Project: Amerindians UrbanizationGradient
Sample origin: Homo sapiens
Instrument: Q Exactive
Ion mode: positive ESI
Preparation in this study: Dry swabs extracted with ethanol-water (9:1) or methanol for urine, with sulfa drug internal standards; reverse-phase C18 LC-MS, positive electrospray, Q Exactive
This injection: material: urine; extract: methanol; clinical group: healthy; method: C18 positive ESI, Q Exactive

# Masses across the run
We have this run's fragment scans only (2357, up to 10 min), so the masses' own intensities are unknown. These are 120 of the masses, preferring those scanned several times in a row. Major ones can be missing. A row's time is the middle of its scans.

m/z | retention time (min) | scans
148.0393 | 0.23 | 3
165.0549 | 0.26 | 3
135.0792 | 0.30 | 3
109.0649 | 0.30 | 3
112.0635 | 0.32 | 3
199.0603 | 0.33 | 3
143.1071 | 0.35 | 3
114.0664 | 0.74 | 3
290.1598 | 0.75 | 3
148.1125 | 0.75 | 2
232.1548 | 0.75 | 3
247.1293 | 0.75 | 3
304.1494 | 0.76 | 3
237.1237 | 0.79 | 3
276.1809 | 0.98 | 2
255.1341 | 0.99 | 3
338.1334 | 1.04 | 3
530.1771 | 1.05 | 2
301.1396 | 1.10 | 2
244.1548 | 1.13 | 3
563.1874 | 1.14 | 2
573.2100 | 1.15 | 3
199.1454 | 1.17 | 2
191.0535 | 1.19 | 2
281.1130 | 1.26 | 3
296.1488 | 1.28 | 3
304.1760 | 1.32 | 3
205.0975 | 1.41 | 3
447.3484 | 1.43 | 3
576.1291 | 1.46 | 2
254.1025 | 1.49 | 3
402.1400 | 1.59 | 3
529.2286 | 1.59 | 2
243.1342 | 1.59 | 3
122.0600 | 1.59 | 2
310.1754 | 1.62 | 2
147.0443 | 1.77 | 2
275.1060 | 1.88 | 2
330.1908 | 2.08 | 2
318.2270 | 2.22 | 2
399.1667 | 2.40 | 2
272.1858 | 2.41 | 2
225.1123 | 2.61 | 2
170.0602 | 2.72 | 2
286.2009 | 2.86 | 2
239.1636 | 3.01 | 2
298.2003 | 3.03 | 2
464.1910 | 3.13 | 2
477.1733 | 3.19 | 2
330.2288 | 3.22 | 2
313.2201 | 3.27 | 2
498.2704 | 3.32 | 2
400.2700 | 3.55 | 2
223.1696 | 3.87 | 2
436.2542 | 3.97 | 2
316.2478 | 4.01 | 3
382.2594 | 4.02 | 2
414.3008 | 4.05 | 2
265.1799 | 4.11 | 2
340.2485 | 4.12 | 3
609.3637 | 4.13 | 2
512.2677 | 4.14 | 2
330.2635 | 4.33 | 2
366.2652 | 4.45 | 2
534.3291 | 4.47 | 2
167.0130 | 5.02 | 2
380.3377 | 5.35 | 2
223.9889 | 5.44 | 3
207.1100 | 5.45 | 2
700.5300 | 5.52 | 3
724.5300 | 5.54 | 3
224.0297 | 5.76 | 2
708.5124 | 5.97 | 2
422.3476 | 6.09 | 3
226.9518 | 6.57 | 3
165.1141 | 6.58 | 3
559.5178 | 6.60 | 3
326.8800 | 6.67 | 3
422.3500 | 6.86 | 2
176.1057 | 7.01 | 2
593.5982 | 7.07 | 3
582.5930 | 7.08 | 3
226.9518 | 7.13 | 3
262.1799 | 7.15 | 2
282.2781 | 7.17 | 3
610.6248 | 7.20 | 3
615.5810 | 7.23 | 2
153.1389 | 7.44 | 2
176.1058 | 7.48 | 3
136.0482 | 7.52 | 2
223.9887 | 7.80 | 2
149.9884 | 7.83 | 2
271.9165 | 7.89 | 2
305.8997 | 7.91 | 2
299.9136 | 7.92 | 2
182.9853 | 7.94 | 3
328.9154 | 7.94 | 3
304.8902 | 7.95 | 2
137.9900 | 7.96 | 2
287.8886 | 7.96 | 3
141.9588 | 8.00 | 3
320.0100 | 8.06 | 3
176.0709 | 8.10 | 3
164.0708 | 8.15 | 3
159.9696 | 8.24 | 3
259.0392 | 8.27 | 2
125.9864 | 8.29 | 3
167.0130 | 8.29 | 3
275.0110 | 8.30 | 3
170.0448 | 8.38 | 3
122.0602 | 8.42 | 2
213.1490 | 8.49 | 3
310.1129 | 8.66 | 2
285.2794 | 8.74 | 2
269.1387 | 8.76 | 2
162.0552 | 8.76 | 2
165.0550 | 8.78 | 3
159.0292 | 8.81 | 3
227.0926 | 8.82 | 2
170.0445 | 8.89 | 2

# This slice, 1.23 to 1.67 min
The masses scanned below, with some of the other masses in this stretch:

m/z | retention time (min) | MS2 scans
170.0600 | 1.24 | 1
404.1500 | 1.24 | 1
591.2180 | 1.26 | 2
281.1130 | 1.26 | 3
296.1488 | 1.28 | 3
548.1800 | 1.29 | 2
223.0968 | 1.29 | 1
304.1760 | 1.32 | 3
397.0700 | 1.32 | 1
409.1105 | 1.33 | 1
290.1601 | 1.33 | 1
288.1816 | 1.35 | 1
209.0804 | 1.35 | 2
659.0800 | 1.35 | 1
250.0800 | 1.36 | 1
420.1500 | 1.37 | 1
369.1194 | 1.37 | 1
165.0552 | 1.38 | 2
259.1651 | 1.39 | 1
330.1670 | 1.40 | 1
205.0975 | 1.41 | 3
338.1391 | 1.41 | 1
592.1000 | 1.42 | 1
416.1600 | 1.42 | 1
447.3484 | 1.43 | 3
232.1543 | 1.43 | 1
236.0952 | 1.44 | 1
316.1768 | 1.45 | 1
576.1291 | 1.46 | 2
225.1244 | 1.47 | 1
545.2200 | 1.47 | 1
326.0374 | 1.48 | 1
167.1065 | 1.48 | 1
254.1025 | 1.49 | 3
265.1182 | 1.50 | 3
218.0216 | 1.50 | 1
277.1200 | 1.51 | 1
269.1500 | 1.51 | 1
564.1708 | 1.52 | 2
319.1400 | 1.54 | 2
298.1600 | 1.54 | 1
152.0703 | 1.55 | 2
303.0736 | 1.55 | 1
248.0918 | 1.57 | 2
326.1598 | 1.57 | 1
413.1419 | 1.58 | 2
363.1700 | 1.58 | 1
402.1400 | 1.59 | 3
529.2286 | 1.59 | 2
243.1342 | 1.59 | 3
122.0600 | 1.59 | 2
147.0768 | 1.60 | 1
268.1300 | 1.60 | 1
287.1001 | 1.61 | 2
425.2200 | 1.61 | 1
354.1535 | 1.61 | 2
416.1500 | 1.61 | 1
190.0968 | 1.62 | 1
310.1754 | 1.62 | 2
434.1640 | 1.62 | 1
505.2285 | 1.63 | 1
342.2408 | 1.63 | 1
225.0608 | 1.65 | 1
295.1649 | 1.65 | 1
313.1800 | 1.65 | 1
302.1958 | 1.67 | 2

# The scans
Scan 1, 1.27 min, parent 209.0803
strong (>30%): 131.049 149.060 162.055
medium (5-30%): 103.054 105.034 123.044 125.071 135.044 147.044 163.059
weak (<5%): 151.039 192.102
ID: Composition C11H13O4+; not identified further. Estimated probability 1.00.
Peaks:
103.054 C8H7+ (C3H6O4 lost)
105.034 C7H5O+ (C4H8O3 lost)
123.044 C7H7O2+ (C4H6O2 lost)
131.049 C9H7O+ (C2H6O3 lost)
135.044 C8H7O2+ (C3H6O2 lost)
147.044 C9H7O2+ (C2H6O2 lost)
149.060 C9H9O2+ (C2H4O2 lost)
151.039 C8H7O3+ (C3H6O lost)

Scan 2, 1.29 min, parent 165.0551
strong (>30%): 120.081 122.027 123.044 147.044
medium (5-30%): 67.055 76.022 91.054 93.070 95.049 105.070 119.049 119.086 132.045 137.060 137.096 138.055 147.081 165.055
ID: Precursor loses H2O to 147.044, C2H2O to 123.044, CH2O2 to 119.049, C2H2O3 to 91.054. By mass alone: 123.044 C7H7O2+, 105.070 C8H9+, 95.049 C6H7O+, 93.070 C7H9+, 91.054 C7H7+, 67.055 C5H7+.

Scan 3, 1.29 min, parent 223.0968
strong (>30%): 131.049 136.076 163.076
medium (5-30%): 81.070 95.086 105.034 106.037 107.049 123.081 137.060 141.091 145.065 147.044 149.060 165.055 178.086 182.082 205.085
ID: Composition C12H15O4+; not identified further. Possibly formed in the source. Estimated probability 1.00.
Peaks:
81.070 C6H9+ (C6H6O4 lost)
95.086 C7H11+ (C5H4O4 lost)
105.034 C7H5O+ (C5H10O3 lost)
107.049 C7H7O+ (C5H8O3 lost)
123.081 C8H11O+ (C4H4O3 lost)
131.049 C9H7O+ (C3H8O3 lost)
137.060 C8H9O2+ (C4H6O2 lost)
141.091 C8H13O2+ (C4H2O2 lost)
145.065 C10H9O+ (C2H6O3 lost)
147.044 C9H7O2+ (C3H8O2 lost)
149.060 C9H9O2+ (C3H6O2 lost)
163.076 C10H11O2+ (C2H4O2 lost)
165.055 C9H9O3+ (C3H6O lost)

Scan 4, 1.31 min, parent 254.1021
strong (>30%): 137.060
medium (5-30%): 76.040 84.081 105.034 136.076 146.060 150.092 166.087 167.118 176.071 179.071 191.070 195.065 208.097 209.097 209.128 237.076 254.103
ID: C12H16NO5+; most likely C12H15NO5 as [M+H]+. No structure assigned. Estimated probability 0.95. Likely class: Carboxylic acids and derivatives.
Peaks:
76.040 C2H6NO2+ (C10H10O3 lost)
84.081 C5H10N+ (C7H6O5 lost)
105.034 C7H5O+ (C5H11NO4 lost)
136.076 C8H10NO+ (C4H6O4 lost)
137.060 C8H9O2+ (C4H7NO3 lost)
146.060 C9H8NO+ (C3H8O4 lost)
150.092 C9H12NO+ (C3H4O4 lost)
166.087 C9H12NO2+ (C3H4O3 lost)
176.071 C10H10NO2+ (C2H6O3 lost)
179.071 C10H11O3+ (C2H5NO2 lost)
191.070 C11H11O3+ (CH5NO2 lost)
195.065 C10H11O4+ (C2H5NO lost)
208.097 C11H14NO3+ (CH2O2 lost)
237.076 C12H13O5+ (NH3 lost)
254.103 C12H16NO5+ (precursor)

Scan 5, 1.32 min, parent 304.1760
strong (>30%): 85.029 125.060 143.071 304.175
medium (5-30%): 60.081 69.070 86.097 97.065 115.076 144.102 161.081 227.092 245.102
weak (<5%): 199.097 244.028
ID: Fragments are those of a acylcarnitine. Mass fits CAR 7:1;O2, C14H25NO6, as [M+H]+.
Peaks:
60.081 C3H10N+
69.070 C5H9+
85.029 C4H5O2+
86.097 C5H12N+
97.065 C6H9O+
115.076 C6H11O2+ (C8H15NO4 lost)
125.060 C7H9O2+ (C7H17NO4 lost)
143.071 C7H11O3+ (C7H15NO3 lost)
144.102 C7H14NO2+ (C7H12O4 lost)
161.081 C7H13O4+ (C7H13NO2 lost)
199.097 C10H15O4+ (C4H11NO2 lost)
227.092 C11H15O5+
245.102 C11H17O6+ (C3H9N lost)
304.175 C14H26NO6+ (precursor)

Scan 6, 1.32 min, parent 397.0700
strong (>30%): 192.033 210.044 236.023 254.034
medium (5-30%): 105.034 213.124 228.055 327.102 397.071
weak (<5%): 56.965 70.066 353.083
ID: Ranked ion formulas (unconfirmed): C16H17N2O8S+ 0.80. The first would be C16H16N2O8S as [M+H]+. If C16H17N2O8S+: fragment formulas: 254.034 C7H12NO7S+, 236.023 C7H10NO6S+, 210.044 C6H12NO5S+, 192.033 C6H10NO4S+, 105.034 C7H5O+, 70.066 C4H8N+.

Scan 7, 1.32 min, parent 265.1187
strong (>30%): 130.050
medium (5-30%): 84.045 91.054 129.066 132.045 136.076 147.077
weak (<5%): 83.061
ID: Level 2: Phenylacetylglutamine | C13H16N2O4 | [M+H]+ | NC(=O)CCC(NC(=O)Cc1ccccc1)C(=O)O. Class: Carboxylic acids and derivatives.
Peaks:
83.061 C4H7N2+ (C9H10O4 lost)
84.045 C4H6NO+ (C9H11NO3 lost)
91.054 C7H7+ benzyl/tropylium
129.066 C5H9N2O2+ (C8H8O2 lost)
130.050 C5H8NO3+ (*C(CCC(N)=O)C(=O)O)
136.076 C8H10NO+ (*NC(=O)Cc1ccccc1)
147.077 C5H11N2O3+ (*NC(CCC(N)=O)C(=O)O)

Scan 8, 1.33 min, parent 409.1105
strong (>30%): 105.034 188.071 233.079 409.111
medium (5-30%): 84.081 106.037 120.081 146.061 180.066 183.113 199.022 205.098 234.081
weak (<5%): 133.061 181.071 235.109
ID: C17H22NaO10+; most likely C17H22O10 as [M+Na]+. No structure assigned. This scan alone may not settle the call. Estimated probability 0.77.
Peaks:
105.034 C7H5O+
199.022 C6H8NaO6+
233.079 C11H14NaO4+ (C6H8O6 lost)
235.109 C15H16NaO+ (C2H6O9 lost)
409.111 C17H22NaO10+ (precursor)

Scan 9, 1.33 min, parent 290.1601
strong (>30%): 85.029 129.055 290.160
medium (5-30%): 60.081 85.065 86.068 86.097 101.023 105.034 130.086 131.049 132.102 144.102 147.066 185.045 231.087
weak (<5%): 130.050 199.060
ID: CAR 6:1;O2, C13H23NO6, [M+H]+; acylcarnitine by its class-specific fragments.
Peaks:
60.081 C3H10N+
85.029 C4H5O2+
85.065 C5H9O+
86.097 C5H12N+
101.023 C4H5O3+ (C9H19NO3 lost)
105.034 C7H5O+
129.055 C6H9O3+ (C7H15NO3 lost)
130.050 C5H8NO3+ (C8H16O3 lost)
130.086 C6H12NO2+ (C7H12O4 lost)
131.049 C9H7O+
132.102 C6H14NO2+ (C7H10O4 lost)
144.102 C7H14NO2+ (C6H10O4 lost)
147.066 C6H11O4+ (C7H13NO2 lost)
231.087 C10H15O6+ (C3H9N lost)
290.160 C13H24NO6+ (precursor)

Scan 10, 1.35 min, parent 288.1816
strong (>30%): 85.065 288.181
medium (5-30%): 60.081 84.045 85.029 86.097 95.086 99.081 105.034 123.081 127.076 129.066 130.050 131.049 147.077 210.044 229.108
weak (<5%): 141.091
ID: A weak lead: CAR 7:1;O, C14H25NO5, [M+H]+. Estimated probability 0.76.
Peaks:
60.081 C3H10N+
84.045 C4H6NO+
85.029 C4H5O2+
85.065 C5H9O+
86.097 C5H12N+
95.086 C7H11+ (C7H15NO5 lost)
99.081 C6H11O+ (C8H15NO4 lost)
105.034 C7H5O+
123.081 C8H11O+ (C6H15NO4 lost)
127.076 C7H11O2+ (C7H15NO3 lost)
130.050 C5H8NO3+ (C9H18O2 lost)
131.049 C9H7O+
141.091 C8H13O2+ (C6H13NO3 lost)
229.108 C11H17O5+ (C3H9N lost)
288.181 C14H26NO5+ (precursor)

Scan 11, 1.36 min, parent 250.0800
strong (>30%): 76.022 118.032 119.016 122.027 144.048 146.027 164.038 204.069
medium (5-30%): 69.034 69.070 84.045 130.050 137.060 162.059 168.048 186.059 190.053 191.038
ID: By mass alone: 130.050 C5H8NO3+, 84.045 C4H6NO+, 69.070 C5H9+, 69.034 C4H5O+.

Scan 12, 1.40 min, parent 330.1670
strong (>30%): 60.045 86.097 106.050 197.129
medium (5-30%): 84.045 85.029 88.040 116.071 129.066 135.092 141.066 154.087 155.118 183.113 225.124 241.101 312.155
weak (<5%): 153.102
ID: Composition C14H24N3O6+; not identified further. Estimated probability 1.00. Likely class: Carboxylic acids and derivatives.
Candidates, with the chance of each:
Glu-Leu-Ser, CC(C)CC(NC(=O)C(N)CCC(=O)O)C(=O)NC(CO)C(=O)O as [M+H-H2O]+ (0.12)
CC(C)CC(NC(=O)C1CCC(=O)N1)C(=O)NC(CO)C(=O)O as [M+H]+ (in silico) (0.07)
Glu-Ile-Ser, CCC(C)C(NC(=O)C(N)CCC(=O)O)C(=O)NC(CO)C(=O)O as [M+H-H2O]+ (0.04)
other (0.77)
Peaks:
60.045 C2H6NO+
84.045 C4H6NO+
85.029 C4H5O2+
86.097 C5H12N+
88.040 C3H6NO2+
106.050 C3H8NO3+
116.071 C5H10NO2+
129.066 C5H9N2O2+
135.092 C8H11N2+ (C6H13NO6 lost)
141.066 C6H9N2O2+ (C8H15NO4 lost)
153.102 C8H13N2O+ (C6H11NO5 lost)
154.087 C8H12NO2+ (C6H12N2O4 lost)
155.118 C8H15N2O+ (C6H9NO5 lost)
183.113 C9H15N2O2+ (C5H9NO4 lost)
197.129 C10H17N2O2+ (C4H7NO4 lost)
225.124 C11H17N2O3+ (C3H7NO3 lost)
312.155 C14H22N3O5+ (H2O lost)

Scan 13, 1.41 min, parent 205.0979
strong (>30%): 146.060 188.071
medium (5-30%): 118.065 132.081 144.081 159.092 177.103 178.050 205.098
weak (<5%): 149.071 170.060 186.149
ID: [M+H]+ of C11H12N2O2. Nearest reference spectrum Tryptophan, NC(Cc1c[nH]c2ccccc12)C(=O)O; the fit is partial, so an isomer is as likely. Ambiguous: O=C(O)CNCc1c[nH]c2ccccc12 fits too. Compound class: Organoheterocyclic compounds / Indoles and derivatives.
Peaks:
118.065 C8H8N+ (C3H5NO2 lost)
132.081 C9H10N+ (C2H3NO2 lost)
144.081 C10H10N+ (CH3NO2 lost)
146.060 C9H8NO+ (C2H5NO lost)
159.092 C10H11N2+ (CH2O2 lost)
170.060 C11H8NO+ (H2O + NH3 lost)
188.071 C11H10NO2+ (NH3 lost)
205.098 C11H13N2O2+ (precursor)

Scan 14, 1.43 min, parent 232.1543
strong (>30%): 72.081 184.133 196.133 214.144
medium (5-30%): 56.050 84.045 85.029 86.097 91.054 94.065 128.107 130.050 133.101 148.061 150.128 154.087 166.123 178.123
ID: Composition C11H22NO4+; not identified further. Estimated probability 0.99.
Peaks:
56.050 C3H6N+ (C8H16O4 lost)
72.081 C4H10N+ (C7H12O4 lost)
84.045 C4H6NO+ (C7H16O3 lost)
85.029 C4H5O2+ (C7H17NO2 lost)
86.097 C5H12N+ (C6H10O4 lost)
91.054 C7H7+
94.065 C6H8N+
128.107 C7H14NO+ (C4H8O3 lost)
130.050 C5H8NO3+ (C6H14O lost)
133.101 C10H13+
148.061 C5H10NO4+ (C6H12 lost)
150.128 C10H16N+
154.087 C8H12NO2+
166.123 C10H16NO+
178.123 C11H16NO+ (3 H2O lost)
184.133 C10H18NO2+ (CH4O2 lost)
196.133 C11H18NO2+ (2 H2O lost)
214.144 C11H20NO3+ (H2O lost)

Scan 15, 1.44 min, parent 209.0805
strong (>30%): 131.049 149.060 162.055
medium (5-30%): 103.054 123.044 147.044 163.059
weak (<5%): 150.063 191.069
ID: Composition C11H13O4+; not identified further. Estimated probability 1.00.
Peaks:
103.054 C8H7+ (C3H6O4 lost)
123.044 C7H7O2+ (C4H6O2 lost)
131.049 C9H7O+ (C2H6O3 lost)
147.044 C9H7O2+ (C2H6O2 lost)
149.060 C9H9O2+ (C2H4O2 lost)

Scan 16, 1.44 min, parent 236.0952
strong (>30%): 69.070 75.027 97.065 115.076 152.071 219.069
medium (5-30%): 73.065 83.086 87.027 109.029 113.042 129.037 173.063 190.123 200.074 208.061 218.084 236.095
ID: C9H18NO4S+; most likely C9H17NO4S as [M+H]+. No structure assigned. Estimated probability 0.97. Likely class: Carboxylic acids and derivatives.
Candidates for C9H17NO4S [M+H]+, with the chance of each:
6-(2-amino-2-carboxyethyl)sulfanylhexanoic acid, NC(CSCCCCCC(=O)O)C(=O)O (0.36)
other (0.64)
Peaks:
69.070 C5H9+ (C4H9NO4S lost)
73.065 C4H9O+ (C5H9NO3S lost)
75.027 C3H7S+ (C6H11NO4 lost)
83.086 C6H11+ (C3H7NO4S lost)
87.027 C4H7S+ (C5H11NO4 lost)
97.065 C6H9O+ (C3H9NO3S lost)
109.029 C6H5O2+
113.042 C6H9S+ (C3H9NO4 lost)
115.076 C6H11O2+ (C3H7NO2S lost)
129.037 C6H9OS+ (C3H9NO3 lost)
152.071 C8H10NO2+
173.063 C8H13O2S+ (CH5NO2 lost)
200.074 C9H14NO2S+ (2 H2O lost)
218.084 C9H16NO3S+ (H2O lost)
219.069 C9H15O4S+ (NH3 lost)
236.095 C9H18NO4S+ (precursor)

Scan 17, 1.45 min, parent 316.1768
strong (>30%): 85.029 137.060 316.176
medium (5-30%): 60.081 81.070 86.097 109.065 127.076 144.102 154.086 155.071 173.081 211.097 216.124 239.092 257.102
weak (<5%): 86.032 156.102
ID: Fragments are those of a acylcarnitine. Mass fits CAR 8:2;O2, C15H25NO6, as [M+H]+.
Peaks:
60.081 C3H10N+
81.070 C6H9+
85.029 C4H5O2+
86.097 C5H12N+
109.065 C7H9O+
127.076 C7H11O2+ (C8H15NO4 lost)
137.060 C8H9O2+ (C7H17NO4 lost)
144.102 C7H14NO2+ (C8H12O4 lost)
154.086 C8H12NO2+ (C7H14O4 lost)
155.071 C8H11O3+ (C7H15NO3 lost)
156.102 C8H14NO2+ (C7H12O4 lost)
173.081 C8H13O4+ (C7H13NO2 lost)
211.097 C11H15O4+ (C4H11NO2 lost)
216.124 C10H18NO4+ (C5H8O2 lost)
239.092 C12H15O5+
257.102 C12H17O6+ (C3H9N lost)
316.176 C15H26NO6+ (precursor)

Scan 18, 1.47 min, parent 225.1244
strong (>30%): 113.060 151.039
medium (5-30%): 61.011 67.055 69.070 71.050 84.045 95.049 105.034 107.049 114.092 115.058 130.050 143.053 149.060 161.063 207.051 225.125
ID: C11H17N2O3+; most likely C11H16N2O3 as [M+H]+. No structure assigned. Estimated probability 0.75.
Peaks:
67.055 C5H7+ (C6H10N2O3 lost)
69.070 C5H9+ (C6H8N2O3 lost)
71.050 C4H7O+ (C7H10N2O2 lost)
84.045 C4H6NO+ (C7H11NO2 lost)
95.049 C6H7O+ (C5H10N2O2 lost)
105.034 C7H5O+ (C4H12N2O2 lost)
107.049 C7H7O+ (C4H10N2O2 lost)
113.060 C6H9O2+ (C5H8N2O lost)
114.092 C6H12NO+ (C5H5NO2 lost)
130.050 C5H8NO3+ (C6H9N lost)
149.060 C9H9O2+ (C2H8N2O lost)
151.039 C8H7O3+ (C3H10N2 lost)
225.125 C11H17N2O3+ (precursor)

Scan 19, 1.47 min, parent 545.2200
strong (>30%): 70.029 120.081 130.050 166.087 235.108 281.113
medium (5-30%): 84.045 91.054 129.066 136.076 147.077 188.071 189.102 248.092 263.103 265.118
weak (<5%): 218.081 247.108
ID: By mass alone: 147.077 C5H11N2O3+, 136.076 C8H10NO+, 130.050 C5H8NO3+, 129.066 C5H9N2O2+, 120.081 C8H10N+, 91.054 C7H7+, 84.045 C4H6NO+, 70.029 C3H4NO+.

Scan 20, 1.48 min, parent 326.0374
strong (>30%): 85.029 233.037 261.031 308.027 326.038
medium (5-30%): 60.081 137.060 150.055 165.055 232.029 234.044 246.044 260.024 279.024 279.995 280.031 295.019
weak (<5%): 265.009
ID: Likely Urothion, CSc1c(C(O)CO)sc2nc3nc(N)[nH]c(=O)c3nc12 (C11H11N5O3S2, [M+H]+). Estimated probability 0.76.
Candidates for C11H11N5O3S2 [M+H]+, with the chance of each:
Urothion, CSc1c(C(O)CO)sc2nc3nc(N)[nH]c(=O)c3nc12 (0.76)
other (0.24)
Peaks:
85.029 C4H5O2+
137.060 C8H9O2+ (C3H3N5OS2 lost)
150.055 C8H8NO2+ (C3H4N4OS2 lost)
232.029 C9H6N5OS+ (C2H6O2S lost)
233.037 C9H7N5OS+•
234.044 C9H8N5OS+ (C2H4O2S lost)
246.044 C10H8N5OS+ (CH4O2S lost)
260.024 C10H6N5O2S+
261.031 C10H7N5O2S+•
279.024 C10H9N5OS2+•
279.995 C9H6N5O2S2+ (C2H6O lost)
295.019 C10H9N5O2S2+•
308.027 C11H10N5O2S2+ (H2O lost)
326.038 C11H12N5O3S2+ (precursor)

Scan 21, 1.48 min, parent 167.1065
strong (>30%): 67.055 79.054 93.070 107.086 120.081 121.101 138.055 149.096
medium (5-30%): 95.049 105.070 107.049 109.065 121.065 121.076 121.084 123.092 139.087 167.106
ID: Precursor loses H2O to 149.096, CH2O2 to 121.101, C2H6O to 121.065, C2H4O2 to 107.086. By mass alone: 149.096 C10H13O+, 139.087 C7H11N2O+, 123.092 C7H11N2+, 121.101 C9H13+, 121.076 C7H9N2+, 121.065 C8H9O+, 120.081 C8H10N+, 109.065 C7H9O+, 107.086 C8H11+, 107.049 C7H7O+, 105.070 C8H9+, 95.049 C6H7O+, 93.070 C7H9+, 79.054 C6H7+, 67.055 C5H7+.

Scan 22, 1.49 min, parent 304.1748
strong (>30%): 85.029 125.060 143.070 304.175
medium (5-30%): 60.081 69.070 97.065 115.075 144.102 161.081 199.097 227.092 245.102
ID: CAR 7:1;O2, C14H25NO6, [M+H]+; acylcarnitine by its class-specific fragments.
Peaks:
60.081 C3H10N+
69.070 C5H9+
85.029 C4H5O2+
97.065 C6H9O+
115.075 C6H11O2+ (C8H15NO4 lost)
125.060 C7H9O2+ (C7H17NO4 lost)
143.070 C7H11O3+ (C7H15NO3 lost)
144.102 C7H14NO2+ (C7H12O4 lost)
161.081 C7H13O4+ (C7H13NO2 lost)
199.097 C10H15O4+ (C4H11NO2 lost)
227.092 C11H15O5+
245.102 C11H17O6+ (C3H9N lost)
304.175 C14H26NO6+ (precursor)

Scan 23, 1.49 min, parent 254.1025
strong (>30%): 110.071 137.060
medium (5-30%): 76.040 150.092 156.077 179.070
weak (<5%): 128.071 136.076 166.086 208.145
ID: C12H16NO5+; most likely C12H15NO5 as [M+H]+. No structure assigned. Estimated probability 0.95. Likely class: Carboxylic acids and derivatives.
Peaks:
76.040 C2H6NO2+ (C10H10O3 lost)
128.071 C6H10NO2+ (C6H6O3 lost)
136.076 C8H10NO+ (C4H6O4 lost)
137.060 C8H9O2+ (C4H7NO3 lost)
150.092 C9H12NO+ (C3H4O4 lost)
166.086 C9H12NO2+ (C3H4O3 lost)
179.070 C10H11O3+ (C2H5NO2 lost)

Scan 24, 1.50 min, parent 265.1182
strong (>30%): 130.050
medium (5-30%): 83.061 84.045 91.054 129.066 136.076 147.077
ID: [M+H]+ of Phenylacetylglutamine (C13H16N2O4); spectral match. NC(=O)CCC(NC(=O)Cc1ccccc1)C(=O)O. Compound class: Carboxylic acids and derivatives.
Peaks:
83.061 C4H7N2+ (C9H10O4 lost)
84.045 C4H6NO+ (C9H11NO3 lost)
91.054 C7H7+ benzyl/tropylium
129.066 C5H9N2O2+ (C8H8O2 lost)
130.050 C5H8NO3+ (*C(CCC(N)=O)C(=O)O)
136.076 C8H10NO+ (*NC(=O)Cc1ccccc1)
147.077 C5H11N2O3+ (*NC(CCC(N)=O)C(=O)O)

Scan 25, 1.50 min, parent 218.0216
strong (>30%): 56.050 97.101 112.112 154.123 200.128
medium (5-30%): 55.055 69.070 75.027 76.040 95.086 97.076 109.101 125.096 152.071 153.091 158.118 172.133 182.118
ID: Ion formula probably C9H9KNO3+. Another ion of the same compound would help confirm this. Much of the strong signal is not assigned to this ion.

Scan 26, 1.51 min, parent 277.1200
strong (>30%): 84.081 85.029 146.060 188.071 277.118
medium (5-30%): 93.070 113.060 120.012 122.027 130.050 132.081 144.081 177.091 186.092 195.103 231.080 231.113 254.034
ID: Ion formula probably C14H17N2O4+. This scan alone may not settle the call. Estimated probability 0.70.
Peaks:
84.081 C5H10N+ (C9H7NO4 lost)
85.029 C4H5O2+ (C10H12N2O2 lost)
93.070 C7H9+ (C7H8N2O4 lost)
113.060 C6H9O2+ (C8H8N2O2 lost)
130.050 C5H8NO3+ (C9H9NO lost)
132.081 C9H10N+ (C5H7NO4 lost)
144.081 C10H10N+ (C4H7NO4 lost)
146.060 C9H8NO+ (C5H9NO3 lost)
177.091 C11H13O2+ (C3H4N2O2 lost)
186.092 C12H12NO+ (C2H5NO3 lost)
188.071 C11H10NO2+ (C3H7NO2 lost)
195.103 C11H15O3+ (C3H2N2O lost)
231.113 C13H15N2O2+ (CH2O2 lost)
277.118 C14H17N2O4+ (precursor)

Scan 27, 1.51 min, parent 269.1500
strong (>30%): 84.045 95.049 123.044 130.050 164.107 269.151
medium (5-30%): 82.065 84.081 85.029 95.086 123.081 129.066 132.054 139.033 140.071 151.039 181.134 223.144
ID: C13H21N2O4+; most likely C13H20N2O4 as [M+H]+. No structure assigned. Estimated probability 0.95. Likely class: Carboxylic acids and derivatives.
Peaks:
82.065 C5H8N+ (C8H13NO4 lost)
84.045 C4H6NO+ (C9H15NO3 lost)
84.081 C5H10N+ (C8H11NO4 lost)
85.029 C4H5O2+ (C9H16N2O2 lost)
95.049 C6H7O+ (C7H14N2O3 lost)
95.086 C7H11+ (C6H10N2O4 lost)
123.044 C7H7O2+ (C6H14N2O2 lost)
123.081 C8H11O+ (C5H10N2O3 lost)
129.066 C5H9N2O2+ (C8H12O2 lost)
130.050 C5H8NO3+ (C8H13NO lost)
140.071 C7H10NO2+ (C6H11NO2 lost)
151.039 C8H7O3+ (C5H14N2O lost)
164.107 C10H14NO+ (C3H7NO3 lost)
181.134 C10H17N2O+ (C3H4O3 lost)
223.144 C12H19N2O2+ (CH2O2 lost)
269.151 C13H21N2O4+ (precursor)

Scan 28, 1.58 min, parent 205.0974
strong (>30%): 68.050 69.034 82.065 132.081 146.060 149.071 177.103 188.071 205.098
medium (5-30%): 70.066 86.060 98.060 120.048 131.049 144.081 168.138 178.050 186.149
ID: C11H13N2O2+; most likely C11H12N2O2 as [M+H]+. No structure assigned. Estimated probability 0.85.
Candidates for C11H12N2O2 [M+H]+, with the chance of each:
Tryptophan, NC(Cc1c[nH]c2ccccc12)C(=O)O (0.17)
2-(1H-indol-3-ylmethylamino)acetic acid, O=C(O)CNCc1c[nH]c2ccccc12 (0.06)
other (0.77)
Peaks:
68.050 C4H6N+ (C7H7NO2 lost)
69.034 C4H5O+ (C7H8N2O lost)
70.066 C4H8N+ (C7H5NO2 lost)
82.065 C5H8N+ (C6H5NO2 lost)
86.060 C4H8NO+ (C7H5NO lost)
98.060 C5H8NO+ (C6H5NO lost)
131.049 C9H7O+ (C2H6N2O lost)
132.081 C9H10N+ (C2H3NO2 lost)
144.081 C10H10N+ (CH3NO2 lost)
146.060 C9H8NO+ (C2H5NO lost)
149.071 C8H9N2O+ (C3H4O lost)
177.103 C10H13N2O+ (CO lost)
188.071 C11H10NO2+ (NH3 lost)
205.098 C11H13N2O2+ (precursor)

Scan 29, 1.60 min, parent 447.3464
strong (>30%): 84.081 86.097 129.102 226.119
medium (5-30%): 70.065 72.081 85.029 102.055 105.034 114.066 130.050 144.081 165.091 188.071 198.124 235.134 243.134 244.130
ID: By mass alone: 144.081 C10H10N+, 130.050 C5H8NO3+, 129.102 C6H13N2O+, 114.066 C4H8N3O+, 102.055 C4H8NO2+, 86.097 C5H12N+, 85.029 C4H5O2+, 84.081 C5H10N+, 72.081 C4H10N+, 70.065 C4H8N+.

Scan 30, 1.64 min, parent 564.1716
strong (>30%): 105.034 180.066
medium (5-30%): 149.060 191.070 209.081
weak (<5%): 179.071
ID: Ion formula probably C26H30NO13+. Estimated probability 0.51.
Peaks:
105.034 C7H5O+
149.060 C9H9O2+
179.071 C10H11O3+
180.066 C9H10NO3+
191.070 C11H11O3+
209.081 C11H13O4+

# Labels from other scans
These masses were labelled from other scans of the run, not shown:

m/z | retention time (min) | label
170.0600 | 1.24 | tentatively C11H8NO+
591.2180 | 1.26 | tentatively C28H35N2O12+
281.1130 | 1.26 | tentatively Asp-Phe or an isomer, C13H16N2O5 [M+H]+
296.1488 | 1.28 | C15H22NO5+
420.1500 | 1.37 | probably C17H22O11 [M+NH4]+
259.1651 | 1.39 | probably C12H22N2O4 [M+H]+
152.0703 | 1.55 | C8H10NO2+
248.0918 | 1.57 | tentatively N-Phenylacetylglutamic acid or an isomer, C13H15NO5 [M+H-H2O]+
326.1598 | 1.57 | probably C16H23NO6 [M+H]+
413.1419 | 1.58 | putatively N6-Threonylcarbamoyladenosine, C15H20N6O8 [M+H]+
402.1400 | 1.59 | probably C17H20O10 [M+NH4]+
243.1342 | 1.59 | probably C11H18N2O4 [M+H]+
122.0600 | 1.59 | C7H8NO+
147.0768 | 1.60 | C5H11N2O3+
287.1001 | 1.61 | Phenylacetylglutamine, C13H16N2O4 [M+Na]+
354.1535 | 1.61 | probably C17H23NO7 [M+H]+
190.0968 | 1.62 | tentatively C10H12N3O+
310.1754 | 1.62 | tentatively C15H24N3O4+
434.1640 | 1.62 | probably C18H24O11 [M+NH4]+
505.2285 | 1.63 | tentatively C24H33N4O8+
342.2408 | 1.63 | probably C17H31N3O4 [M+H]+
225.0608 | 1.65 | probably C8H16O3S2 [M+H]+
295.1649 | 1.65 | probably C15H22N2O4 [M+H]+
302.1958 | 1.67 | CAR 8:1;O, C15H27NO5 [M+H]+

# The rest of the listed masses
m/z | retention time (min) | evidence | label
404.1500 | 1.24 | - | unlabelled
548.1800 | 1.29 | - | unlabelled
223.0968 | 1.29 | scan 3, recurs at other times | C12H15O4+ (perhaps background, or a peak's tail)
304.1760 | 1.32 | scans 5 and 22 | CAR 7:1;O2, C14H25NO6 [M+H]+
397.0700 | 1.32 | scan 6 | unlabelled
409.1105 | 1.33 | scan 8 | probably C17H22O10 [M+Na]+
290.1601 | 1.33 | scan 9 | CAR 6:1;O2, C13H23NO6 [M+H]+
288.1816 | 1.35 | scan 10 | tentatively CAR 7:1;O, C14H25NO5 [M+H]+
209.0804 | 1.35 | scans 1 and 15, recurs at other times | C11H13O4+ (perhaps background, or a peak's tail)
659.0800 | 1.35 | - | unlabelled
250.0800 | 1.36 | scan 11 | unlabelled
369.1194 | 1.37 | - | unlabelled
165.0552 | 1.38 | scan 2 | unlabelled
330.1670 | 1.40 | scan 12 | C14H24N3O6+
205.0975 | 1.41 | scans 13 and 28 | tentatively Tryptophan or an isomer, C11H12N2O2 [M+H]+
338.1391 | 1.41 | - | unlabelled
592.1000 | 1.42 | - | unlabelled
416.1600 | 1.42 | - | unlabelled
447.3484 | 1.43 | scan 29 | unlabelled
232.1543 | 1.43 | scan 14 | C11H22NO4+
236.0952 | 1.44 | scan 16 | probably C9H17NO4S [M+H]+
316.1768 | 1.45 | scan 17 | CAR 8:2;O2, C15H25NO6 [M+H]+
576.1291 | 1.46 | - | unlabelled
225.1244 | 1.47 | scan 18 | probably C11H16N2O3 [M+H]+
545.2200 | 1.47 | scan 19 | unlabelled
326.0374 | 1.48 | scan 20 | likely Urothion, C11H11N5O3S2 [M+H]+
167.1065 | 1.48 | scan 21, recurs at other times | unlabelled (perhaps background, or a peak's tail)
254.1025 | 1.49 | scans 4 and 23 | probably C12H15NO5 [M+H]+
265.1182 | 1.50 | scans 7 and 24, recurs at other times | putatively Phenylacetylglutamine, C13H16N2O4 [M+H]+ (perhaps background, or a peak's tail)
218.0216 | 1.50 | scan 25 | tentatively C9H9KNO3+ (the spectrum may be mixed)
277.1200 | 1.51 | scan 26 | tentatively C14H17N2O4+
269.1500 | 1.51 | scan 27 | probably C13H20N2O4 [M+H]+
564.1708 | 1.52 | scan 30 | tentatively C26H30NO13+
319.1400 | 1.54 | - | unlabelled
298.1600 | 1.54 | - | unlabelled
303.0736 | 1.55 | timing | probably [M+K]+ of the molecule that gives 287.1001 (Phenylacetylglutamine)
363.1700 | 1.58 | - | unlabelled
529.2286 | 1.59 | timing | probably [2M+H]+ of the molecule that gives 287.1001 (Phenylacetylglutamine)
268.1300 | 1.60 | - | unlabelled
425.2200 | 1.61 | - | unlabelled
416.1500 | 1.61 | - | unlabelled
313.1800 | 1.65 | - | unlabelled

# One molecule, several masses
- At 1.61 min, 3 masses probably come from one molecule, Phenylacetylglutamine (C13H16N2O4): 287.1001 [M+Na]+, 303.0736 [M+K]+ and 529.2286 [2M+H]+.